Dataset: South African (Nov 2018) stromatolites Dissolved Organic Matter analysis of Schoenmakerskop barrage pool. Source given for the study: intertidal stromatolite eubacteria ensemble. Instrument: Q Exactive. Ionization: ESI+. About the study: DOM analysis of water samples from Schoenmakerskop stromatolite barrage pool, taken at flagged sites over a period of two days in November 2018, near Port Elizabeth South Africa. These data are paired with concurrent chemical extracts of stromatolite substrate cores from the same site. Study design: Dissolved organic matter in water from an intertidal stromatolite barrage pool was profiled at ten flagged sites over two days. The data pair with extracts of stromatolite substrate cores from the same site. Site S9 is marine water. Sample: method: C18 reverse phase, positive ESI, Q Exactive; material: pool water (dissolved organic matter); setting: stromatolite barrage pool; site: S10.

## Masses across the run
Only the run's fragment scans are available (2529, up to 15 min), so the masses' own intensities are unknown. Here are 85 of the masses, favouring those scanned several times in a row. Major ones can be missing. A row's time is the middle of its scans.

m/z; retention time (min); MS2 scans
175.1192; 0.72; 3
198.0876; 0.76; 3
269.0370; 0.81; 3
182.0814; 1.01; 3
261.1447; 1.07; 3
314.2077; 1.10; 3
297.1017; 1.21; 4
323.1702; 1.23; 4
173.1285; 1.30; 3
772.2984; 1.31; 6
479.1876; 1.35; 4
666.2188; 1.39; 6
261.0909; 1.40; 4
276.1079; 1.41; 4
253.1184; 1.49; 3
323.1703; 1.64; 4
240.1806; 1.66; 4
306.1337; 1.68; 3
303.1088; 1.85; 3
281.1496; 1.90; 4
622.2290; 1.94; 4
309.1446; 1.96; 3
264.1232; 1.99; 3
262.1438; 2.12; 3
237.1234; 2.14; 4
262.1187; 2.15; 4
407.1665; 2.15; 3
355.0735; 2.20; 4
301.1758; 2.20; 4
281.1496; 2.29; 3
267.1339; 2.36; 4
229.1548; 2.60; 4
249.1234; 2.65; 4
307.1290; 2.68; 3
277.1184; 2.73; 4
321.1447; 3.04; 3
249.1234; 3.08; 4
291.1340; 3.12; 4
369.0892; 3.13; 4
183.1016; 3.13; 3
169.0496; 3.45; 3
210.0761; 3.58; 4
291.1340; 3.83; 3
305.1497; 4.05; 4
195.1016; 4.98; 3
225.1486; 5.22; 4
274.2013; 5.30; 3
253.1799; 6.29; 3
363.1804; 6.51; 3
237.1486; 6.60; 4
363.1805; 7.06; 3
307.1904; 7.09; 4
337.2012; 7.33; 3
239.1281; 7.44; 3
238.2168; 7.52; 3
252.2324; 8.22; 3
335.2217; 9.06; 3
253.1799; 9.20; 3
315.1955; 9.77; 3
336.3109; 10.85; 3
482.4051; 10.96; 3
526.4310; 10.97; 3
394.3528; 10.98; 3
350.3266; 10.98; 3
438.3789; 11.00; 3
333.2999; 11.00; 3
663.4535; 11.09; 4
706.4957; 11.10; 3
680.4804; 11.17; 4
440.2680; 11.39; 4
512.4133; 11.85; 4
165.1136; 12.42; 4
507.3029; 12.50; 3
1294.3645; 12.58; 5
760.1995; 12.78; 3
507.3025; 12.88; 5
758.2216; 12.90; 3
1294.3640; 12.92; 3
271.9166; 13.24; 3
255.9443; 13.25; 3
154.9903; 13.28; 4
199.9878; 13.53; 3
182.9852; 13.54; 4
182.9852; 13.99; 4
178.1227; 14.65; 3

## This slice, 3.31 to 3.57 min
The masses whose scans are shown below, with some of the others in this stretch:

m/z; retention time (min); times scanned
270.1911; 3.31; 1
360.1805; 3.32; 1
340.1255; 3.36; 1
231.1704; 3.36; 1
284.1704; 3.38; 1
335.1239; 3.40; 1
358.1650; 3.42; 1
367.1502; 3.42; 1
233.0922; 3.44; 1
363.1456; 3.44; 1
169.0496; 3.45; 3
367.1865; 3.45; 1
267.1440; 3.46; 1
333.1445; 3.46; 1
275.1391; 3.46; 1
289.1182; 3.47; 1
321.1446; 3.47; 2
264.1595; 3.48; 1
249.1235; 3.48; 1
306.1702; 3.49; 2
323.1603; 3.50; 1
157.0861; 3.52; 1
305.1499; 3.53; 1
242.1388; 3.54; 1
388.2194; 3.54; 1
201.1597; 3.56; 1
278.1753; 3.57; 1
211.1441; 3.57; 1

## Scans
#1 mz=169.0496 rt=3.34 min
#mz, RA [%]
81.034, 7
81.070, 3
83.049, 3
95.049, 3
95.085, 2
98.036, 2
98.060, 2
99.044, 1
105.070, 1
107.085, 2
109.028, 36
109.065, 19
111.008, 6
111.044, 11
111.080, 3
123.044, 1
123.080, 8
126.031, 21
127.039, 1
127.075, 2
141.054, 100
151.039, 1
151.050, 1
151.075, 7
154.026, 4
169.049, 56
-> Ion formula C8H9O4+; adduct and structure open. (p = 1.00).
Peak assignments: 81.034: C5H5O+ | 109.028: C6H5O2+ | 111.008: C5H3O3+ | 111.044: C6H7O2+ | 126.031: C6H6O3+• | 141.054: C7H9O3+ | 169.049: precursor

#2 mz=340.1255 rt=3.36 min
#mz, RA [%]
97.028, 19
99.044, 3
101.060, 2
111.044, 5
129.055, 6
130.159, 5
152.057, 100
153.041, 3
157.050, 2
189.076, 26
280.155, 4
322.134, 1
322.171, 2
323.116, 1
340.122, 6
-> Ion C13H18N5O6+, likely [M+H]+ of C13H17N5O6; structure open. (p = 0.99). Class: Purine nucleosides.
Peak assignments: 97.028: C5H5O2+ | 111.044: C6H7O2+ | 129.055: C6H9O3+ | 152.057: C5H6N5O+ | 189.076: C8H13O5+ | 340.122: precursor

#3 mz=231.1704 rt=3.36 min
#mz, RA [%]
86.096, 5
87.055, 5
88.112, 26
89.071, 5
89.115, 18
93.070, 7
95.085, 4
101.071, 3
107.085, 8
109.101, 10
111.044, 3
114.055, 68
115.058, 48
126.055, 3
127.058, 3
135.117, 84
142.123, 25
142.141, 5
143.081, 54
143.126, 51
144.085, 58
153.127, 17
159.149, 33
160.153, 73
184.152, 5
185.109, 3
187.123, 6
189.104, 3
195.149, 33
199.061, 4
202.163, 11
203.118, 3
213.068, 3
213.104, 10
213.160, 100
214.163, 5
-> Ion C11H23N2O3+, likely [M+H]+ of C11H22N2O3; structure open. (p = 0.80).
Peak assignments: 86.096: C5H12N+ | 87.055: C3H7N2O+ | 88.112: C5H14N+ | 89.071: C3H9N2O+ | 93.070: C7H9+ | 95.085: C7H11+ | 107.085: C8H11+ | 109.101: C8H13+ | 114.055: C5H8NO2+ | 135.117: C10H15+ | 142.123: C8H16NO+ | 143.081: C6H11N2O2+ | 153.127: C10H17O+ | 159.149: C8H19N2O+ | 195.149: C11H19N2O+ | 213.160: C11H21N2O2+

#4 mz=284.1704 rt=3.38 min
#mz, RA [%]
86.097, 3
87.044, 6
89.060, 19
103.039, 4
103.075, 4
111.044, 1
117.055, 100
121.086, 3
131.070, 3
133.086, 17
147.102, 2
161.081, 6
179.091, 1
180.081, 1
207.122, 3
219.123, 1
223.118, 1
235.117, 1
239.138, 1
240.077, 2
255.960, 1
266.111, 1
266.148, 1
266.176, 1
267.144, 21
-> [M+NH4]+ of C11H22O7; best candidate, uncertain: COC(=O)COCCOCCOCCOCCO. (p = 0.69). Class: Carboxylic acids and derivatives.
Peak assignments: 87.044: C4H7O2+ | 89.060: C4H9O2+ | 103.039: C4H7O3+ | 103.075: C5H11O2+ | 117.055: C5H9O3+ | 133.086: C6H13O3+ | 267.144: C11H23O7+
Candidates for C11H22O7 [M+NH4]+, with the chance of each: 0.69 COC(=O)COCCOCCOCCOCCO | 0.31 something else

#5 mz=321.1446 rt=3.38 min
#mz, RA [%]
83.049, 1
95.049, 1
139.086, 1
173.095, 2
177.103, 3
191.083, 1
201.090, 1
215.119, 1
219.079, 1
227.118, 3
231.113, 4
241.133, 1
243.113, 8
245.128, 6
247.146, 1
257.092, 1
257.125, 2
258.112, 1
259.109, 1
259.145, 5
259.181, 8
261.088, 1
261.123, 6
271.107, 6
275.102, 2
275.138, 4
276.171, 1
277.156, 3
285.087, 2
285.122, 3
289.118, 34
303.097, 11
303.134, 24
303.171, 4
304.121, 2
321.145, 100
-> Ion formula C16H21N2O5+; adduct and structure open. (p = 1.00).
Peak assignments: 139.086: C7H11N2O+ | 173.095: C12H13O+ | 177.103: C10H13N2O+ | 227.118: C14H15N2O+ | 231.113: C13H15N2O2+ | 243.113: C14H15N2O2+ | 245.128: C14H17N2O2+ | 257.092: C14H13N2O3+ | 258.112: C15H16NO3+ | 259.145: C15H19N2O2+ | 261.123: C14H17N2O3+ | 271.107: C15H15N2O3+ | 275.102: C14H15N2O4+ | 275.138: C15H19N2O3+ | 289.118: C15H17N2O4+ | 303.134: C16H19N2O4+ | 321.145: precursor

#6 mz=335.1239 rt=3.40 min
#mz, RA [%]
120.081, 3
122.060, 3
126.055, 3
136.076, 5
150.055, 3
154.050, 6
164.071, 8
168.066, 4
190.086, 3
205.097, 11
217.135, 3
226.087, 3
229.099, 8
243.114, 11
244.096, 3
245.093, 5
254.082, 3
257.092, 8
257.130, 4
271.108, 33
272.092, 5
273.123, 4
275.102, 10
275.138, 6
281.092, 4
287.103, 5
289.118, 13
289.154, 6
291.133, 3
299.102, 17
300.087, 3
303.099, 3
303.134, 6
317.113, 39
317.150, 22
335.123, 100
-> Ion C16H19N2O6+, likely [M+H]+ of C16H18N2O6; structure open. (p = 0.77).
Peak assignments: 120.081: C8H10N+ | 122.060: C7H8NO+ | 126.055: C6H8NO2+ | 136.076: C8H10NO+ | 150.055: C8H8NO2+ | 154.050: C7H8NO3+ | 164.071: C9H10NO2+ | 168.066: C8H10NO3+ | 190.086: C11H12NO2+ | 205.097: C11H13N2O2+ | 226.087: C14H12NO2+ | 244.096: C14H14NO3+ | 254.082: C15H12NO3+ | 257.092: C14H13N2O3+ | 271.108: C15H15N2O3+ | 272.092: C15H14NO4+ | 273.123: C15H17N2O3+ | 275.102: C14H15N2O4+ | 281.092: C16H13N2O3+ | 287.103: C15H15N2O4+ | 289.118: C15H17N2O4+ | 291.133: C15H19N2O4+ | 299.102: C16H15N2O4+ | 300.087: C16H14NO5+ | 317.113: C16H17N2O5+ | 335.123: precursor

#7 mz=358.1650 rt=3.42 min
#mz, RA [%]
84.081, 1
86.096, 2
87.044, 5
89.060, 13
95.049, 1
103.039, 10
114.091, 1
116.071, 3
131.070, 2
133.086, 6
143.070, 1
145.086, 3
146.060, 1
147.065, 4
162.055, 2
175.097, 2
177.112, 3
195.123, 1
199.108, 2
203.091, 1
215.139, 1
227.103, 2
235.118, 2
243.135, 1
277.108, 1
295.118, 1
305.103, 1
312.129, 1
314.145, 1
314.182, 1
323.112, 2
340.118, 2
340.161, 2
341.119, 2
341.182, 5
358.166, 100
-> Candidate ion formulas, none certain: C20H24NO5+, score 0.57. If C20H24NO5+: assigned product ions: 277.108 C15H17O5+, 203.091 C9H15O5+, 175.097 C8H15O4+, 162.055 C9H8NO2+, 147.065 C6H11O4+, 146.060 C9H8NO+, 145.086 C7H13O3+, 143.070 C7H11O3+, 131.070 C6H11O3+, 116.071 C5H10NO2+, 114.091 C6H12NO+, 103.039 C4H7O3+, 95.049 C6H7O+, 87.044 C4H7O2+, 86.096 C5H12N+, 84.081 C5H10N+. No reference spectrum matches.

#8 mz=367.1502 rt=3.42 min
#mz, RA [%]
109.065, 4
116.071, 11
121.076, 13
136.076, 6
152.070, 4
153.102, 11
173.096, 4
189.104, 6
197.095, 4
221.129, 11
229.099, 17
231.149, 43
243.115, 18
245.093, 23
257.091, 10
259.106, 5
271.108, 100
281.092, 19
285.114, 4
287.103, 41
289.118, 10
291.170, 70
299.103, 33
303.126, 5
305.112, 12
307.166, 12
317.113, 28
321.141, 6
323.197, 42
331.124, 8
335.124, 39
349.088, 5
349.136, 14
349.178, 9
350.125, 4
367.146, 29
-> Ion C17H23N2O7+, likely [M+H]+ of C17H22N2O7; structure open. (p = 0.92).
Peak assignments: 109.065: C7H9O+ | 116.071: C5H10NO2+ | 121.076: C7H9N2+ | 136.076: C8H10NO+ | 153.102: C8H13N2O+ | 173.096: C12H13O+ | 221.129: C12H17N2O2+ | 231.149: C14H19N2O+ | 245.093: C13H13N2O3+ | 257.091: C14H13N2O3+ | 271.108: C15H15N2O3+ | 281.092: C16H13N2O3+ | 287.103: C15H15N2O4+ | 289.118: C15H17N2O4+ | 299.103: C16H15N2O4+ | 305.112: C15H17N2O5+ | 317.113: C16H17N2O5+ | 335.124: C16H19N2O6+ | 367.146: precursor

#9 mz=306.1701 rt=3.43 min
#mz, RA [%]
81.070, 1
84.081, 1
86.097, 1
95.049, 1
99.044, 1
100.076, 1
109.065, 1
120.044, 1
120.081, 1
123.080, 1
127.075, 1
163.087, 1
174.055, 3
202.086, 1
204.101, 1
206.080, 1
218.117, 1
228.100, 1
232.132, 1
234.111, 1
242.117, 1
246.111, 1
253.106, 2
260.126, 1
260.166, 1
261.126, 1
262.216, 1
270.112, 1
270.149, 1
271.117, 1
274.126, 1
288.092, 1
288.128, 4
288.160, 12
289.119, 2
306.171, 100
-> Ion C17H24NO4+, likely [M+H]+ of C17H23NO4; structure open. (p = 0.82).
Peak assignments: 81.070: C6H9+ | 84.081: C5H10N+ | 86.097: C5H12N+ | 95.049: C6H7O+ | 99.044: C5H7O2+ | 100.076: C5H10NO+ | 109.065: C7H9O+ | 120.044: C7H6NO+ | 120.081: C8H10N+ | 123.080: C8H11O+ | 127.075: C7H11O2+ | 174.055: C10H8NO2+ | 202.086: C12H12NO2+ | 204.101: C12H14NO2+ | 206.080: C11H12NO3+ | 218.117: C13H16NO2+ | 242.117: C15H16NO2+ | 270.149: C17H20NO2+ | 288.160: C17H22NO3+ | 306.171: precursor

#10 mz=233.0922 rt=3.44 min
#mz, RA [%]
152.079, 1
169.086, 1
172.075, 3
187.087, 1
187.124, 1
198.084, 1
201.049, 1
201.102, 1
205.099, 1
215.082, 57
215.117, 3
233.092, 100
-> Ion C12H13N2O3+, likely [M+H]+ of C12H12N2O3; structure open. (p = 0.84).
Peak assignments: 172.075: C11H10NO+ | 215.082: C12H11N2O2+ | 233.092: precursor
Candidates for C12H12N2O3 [M+H]+, with the chance of each: 0.13 nalidixic acid, CCn1cc(C(=O)O)c(=O)c2ccc(C)nc21 | 0.07 COc1ccc2nc3n(c(=O)c2c1)CCC3O | 0.80 something else

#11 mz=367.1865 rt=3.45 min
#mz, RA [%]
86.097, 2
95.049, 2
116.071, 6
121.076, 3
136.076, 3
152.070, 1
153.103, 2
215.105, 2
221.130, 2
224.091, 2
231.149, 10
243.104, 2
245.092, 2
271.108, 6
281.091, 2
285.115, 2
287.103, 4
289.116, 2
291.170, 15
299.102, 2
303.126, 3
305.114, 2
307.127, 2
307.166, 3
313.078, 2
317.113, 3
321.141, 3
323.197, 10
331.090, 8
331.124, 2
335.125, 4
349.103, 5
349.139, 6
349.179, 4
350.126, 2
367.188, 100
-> Best ion formula, uncertain: C18H27N2O6+. This ion alone may not settle the call. (p = 0.58).
Peak assignments: 86.097: C5H12N+ | 95.049: C6H7O+ | 116.071: C5H10NO2+ | 121.076: C7H9N2+ | 136.076: C8H10NO+ | 152.070: C8H10NO2+ | 153.103: C8H13N2O+ | 224.091: C11H14NO4+ | 231.149: C14H19N2O+ | 271.108: C15H15N2O3+ | 287.103: C15H15N2O4+ | 291.170: C16H23N2O3+ | 307.166: C16H23N2O4+ | 323.197: C17H27N2O4+ | 367.188: precursor

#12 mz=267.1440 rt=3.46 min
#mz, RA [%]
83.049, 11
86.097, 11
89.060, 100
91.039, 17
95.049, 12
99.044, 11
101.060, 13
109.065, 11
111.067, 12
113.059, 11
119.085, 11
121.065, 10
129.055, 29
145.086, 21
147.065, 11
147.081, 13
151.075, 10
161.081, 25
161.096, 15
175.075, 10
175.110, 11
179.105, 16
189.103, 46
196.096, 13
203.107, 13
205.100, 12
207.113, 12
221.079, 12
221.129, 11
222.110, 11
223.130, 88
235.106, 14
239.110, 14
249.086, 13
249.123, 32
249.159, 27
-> Comes out with scan 4, and the two masses fit one molecule, C11H22O7, as [M+NH4]+ there and [M+H]+ here. Going by this scan only: Fragments with one fitting formula: 161.081 C7H13O4+, 147.065 C6H11O4+, 145.086 C7H13O3+, 111.067 C4H7N4+, 101.060 C5H9O2+, 91.039 C3H7O3+, 89.060 C4H9O2+, 86.097 C5H12N+. Possible markers: 89.060 (polyethylene glycol unit). No confident formula. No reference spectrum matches.

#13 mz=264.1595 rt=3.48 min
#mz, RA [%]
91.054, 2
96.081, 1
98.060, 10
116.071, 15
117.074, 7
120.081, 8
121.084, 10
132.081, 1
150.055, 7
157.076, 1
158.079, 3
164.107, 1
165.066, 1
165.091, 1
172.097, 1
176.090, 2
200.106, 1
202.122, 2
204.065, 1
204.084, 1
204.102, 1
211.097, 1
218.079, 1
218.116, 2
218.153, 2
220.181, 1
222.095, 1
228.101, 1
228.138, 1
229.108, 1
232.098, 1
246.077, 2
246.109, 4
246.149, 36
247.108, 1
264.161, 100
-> Ion C15H22NO3+, likely [M+H]+ of C15H21NO3; structure open. (p = 0.92).
Peak assignments: 91.054: C7H7+ | 98.060: C5H8NO+ | 116.071: C5H10NO2+ | 120.081: C8H10N+ | 150.055: C8H8NO2+ | 202.122: C13H16NO+ | 218.153: C14H20NO+ | 246.149: C15H20NO2+ | 264.161: precursor
Candidates for C15H21NO3 [M+H]+, with the chance of each: 0.41 Preubetain C, CN1C(CCC(=O)O)CC(O)C1Cc1ccccc1 | 0.04 CC1CC(O)C2C(O)C(O)CN2C1c1ccccc1 | 0.55 something else

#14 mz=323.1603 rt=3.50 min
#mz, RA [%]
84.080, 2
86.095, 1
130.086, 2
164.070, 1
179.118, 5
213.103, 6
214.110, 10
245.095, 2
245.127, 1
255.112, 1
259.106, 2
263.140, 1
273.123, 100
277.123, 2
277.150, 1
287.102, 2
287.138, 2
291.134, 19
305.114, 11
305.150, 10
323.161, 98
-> Ion C16H23N2O5+, likely [M+H]+ of C16H22N2O5; structure open. (p = 0.79).
Peak assignments: 179.118: C10H15N2O+ | 213.103: C13H13N2O+ | 273.123: C15H17N2O3+ | 291.134: C15H19N2O4+ | 305.150: C16H21N2O4+ | 323.161: precursor
Candidates for C16H22N2O5 [M+H]+, with the chance of each: 0.18 Terezine C, COC1=NC(OC)(C(C)C)C(=O)NC1(O)C(O)c1ccccc1 | 0.82 something else

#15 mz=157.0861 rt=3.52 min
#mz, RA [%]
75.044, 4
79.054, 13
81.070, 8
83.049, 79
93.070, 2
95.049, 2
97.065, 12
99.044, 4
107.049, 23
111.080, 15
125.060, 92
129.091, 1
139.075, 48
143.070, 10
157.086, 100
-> Ion formula C8H13O3+; adduct and structure open. (p = 1.00).
Peak assignments: 75.044: C3H7O2+ | 79.054: C6H7+ | 81.070: C6H9+ | 83.049: C5H7O+ | 97.065: C6H9O+ | 99.044: C5H7O2+ | 107.049: C7H7O+ | 111.080: C7H11O+ | 125.060: C7H9O2+ | 139.075: C8H11O2+ | 143.070: C7H11O3+ | 157.086: precursor

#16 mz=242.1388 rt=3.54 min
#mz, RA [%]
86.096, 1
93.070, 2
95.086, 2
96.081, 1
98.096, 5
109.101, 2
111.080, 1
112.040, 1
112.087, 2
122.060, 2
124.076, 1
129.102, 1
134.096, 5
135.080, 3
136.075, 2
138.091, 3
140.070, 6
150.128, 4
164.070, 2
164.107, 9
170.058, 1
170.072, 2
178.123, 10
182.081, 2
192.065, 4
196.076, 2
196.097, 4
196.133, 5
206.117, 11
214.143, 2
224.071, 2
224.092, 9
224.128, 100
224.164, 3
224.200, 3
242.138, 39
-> Ion C12H20NO4+, likely [M+H]+ of C12H19NO4; structure open. (p = 0.85).
Peak assignments: 98.096: C6H12N+ | 134.096: C9H12N+ | 140.070: C7H10NO2+ | 164.107: C10H14NO+ | 178.123: C11H16NO+ | 196.133: C11H18NO2+ | 206.117: C12H16NO2+ | 224.128: C12H18NO3+ | 242.138: precursor

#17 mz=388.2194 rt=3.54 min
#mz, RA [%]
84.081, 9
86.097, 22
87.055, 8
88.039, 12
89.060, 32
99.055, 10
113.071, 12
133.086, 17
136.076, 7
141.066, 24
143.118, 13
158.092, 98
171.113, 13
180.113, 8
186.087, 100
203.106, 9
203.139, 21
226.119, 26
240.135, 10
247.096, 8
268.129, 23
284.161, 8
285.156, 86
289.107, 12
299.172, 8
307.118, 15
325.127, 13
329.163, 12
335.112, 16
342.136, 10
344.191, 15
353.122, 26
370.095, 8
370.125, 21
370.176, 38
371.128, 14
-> Ion C16H30N5O6+, likely [M+H]+ of C16H29N5O6; structure open. (p = 0.92). Class: Polypeptides.
Peak assignments: 84.081: C5H10N+ | 86.097: C5H12N+ | 87.055: C3H7N2O+ | 88.039: C3H6NO2+ | 89.060: C4H9O2+ | 99.055: C4H7N2O+ | 113.071: C5H9N2O+ | 133.086: C6H13O3+ | 136.076: C8H10NO+ | 141.066: C6H9N2O2+ | 143.118: C7H15N2O+ | 158.092: C6H12N3O2+ | 171.113: C8H15N2O2+ | 180.113: C9H14N3O+ | 186.087: C7H12N3O3+ | 203.106: C13H15O2+ | 203.139: C9H19N2O3+ | 226.119: C10H16N3O3+ | 240.135: C11H18N3O3+ | 268.129: C12H18N3O4+ | 284.161: C13H22N3O4+ | 285.156: C12H21N4O4+ | 299.172: C13H23N4O4+

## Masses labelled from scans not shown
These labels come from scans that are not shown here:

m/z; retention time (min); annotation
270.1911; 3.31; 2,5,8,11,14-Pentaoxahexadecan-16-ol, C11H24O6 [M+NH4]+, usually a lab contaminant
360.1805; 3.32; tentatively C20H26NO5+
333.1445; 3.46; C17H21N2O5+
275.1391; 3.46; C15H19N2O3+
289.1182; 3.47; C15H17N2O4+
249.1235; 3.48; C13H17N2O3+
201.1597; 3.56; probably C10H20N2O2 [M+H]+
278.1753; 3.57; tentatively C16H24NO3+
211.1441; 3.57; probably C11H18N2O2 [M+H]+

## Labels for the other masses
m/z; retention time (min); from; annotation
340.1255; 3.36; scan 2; probably C13H17N5O6 [M+H]+
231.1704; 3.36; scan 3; probably C11H22N2O3 [M+H]+
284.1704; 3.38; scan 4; tentatively COC(=O)COCCOCCOCCOCCO, C11H22O7 [M+NH4]+, usually a lab contaminant
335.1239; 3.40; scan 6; probably C16H18N2O6 [M+H]+
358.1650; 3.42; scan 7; not assigned
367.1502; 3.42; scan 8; probably C17H22N2O7 [M+H]+
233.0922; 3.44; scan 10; probably C12H12N2O3 [M+H]+
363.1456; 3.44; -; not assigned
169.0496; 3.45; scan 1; C8H9O4+
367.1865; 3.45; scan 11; tentatively C18H27N2O6+
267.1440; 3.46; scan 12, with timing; probably [M+H]+ of the molecule that gives 284.1704 (tentatively COC(=O)COCCOCCOCCOCCO), usually a lab contaminant
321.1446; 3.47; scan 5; C16H21N2O5+
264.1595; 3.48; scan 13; probably C15H21NO3 [M+H]+
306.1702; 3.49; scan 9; probably C17H23NO4 [M+H]+
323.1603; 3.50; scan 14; probably C16H22N2O5 [M+H]+
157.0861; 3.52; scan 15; C8H13O3+
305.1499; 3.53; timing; probably [M+H-H2O]+ of the molecule that gives 323.1603 (C16H22N2O5)
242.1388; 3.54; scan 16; probably C12H19NO4 [M+H]+
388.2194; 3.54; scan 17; probably C16H29N5O6 [M+H]+

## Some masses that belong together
- At 3.38 min, 2 masses probably come from one molecule, tentatively COC(=O)COCCOCCOCCOCCO (C11H22O7), usually a lab contaminant: 284.1704 [M+NH4]+ and 267.1440 [M+H]+.
- At 3.50 min, 2 masses probably come from one molecule, C16H22N2O5: 323.1603 [M+H]+ and 305.1499 [M+H-H2O]+.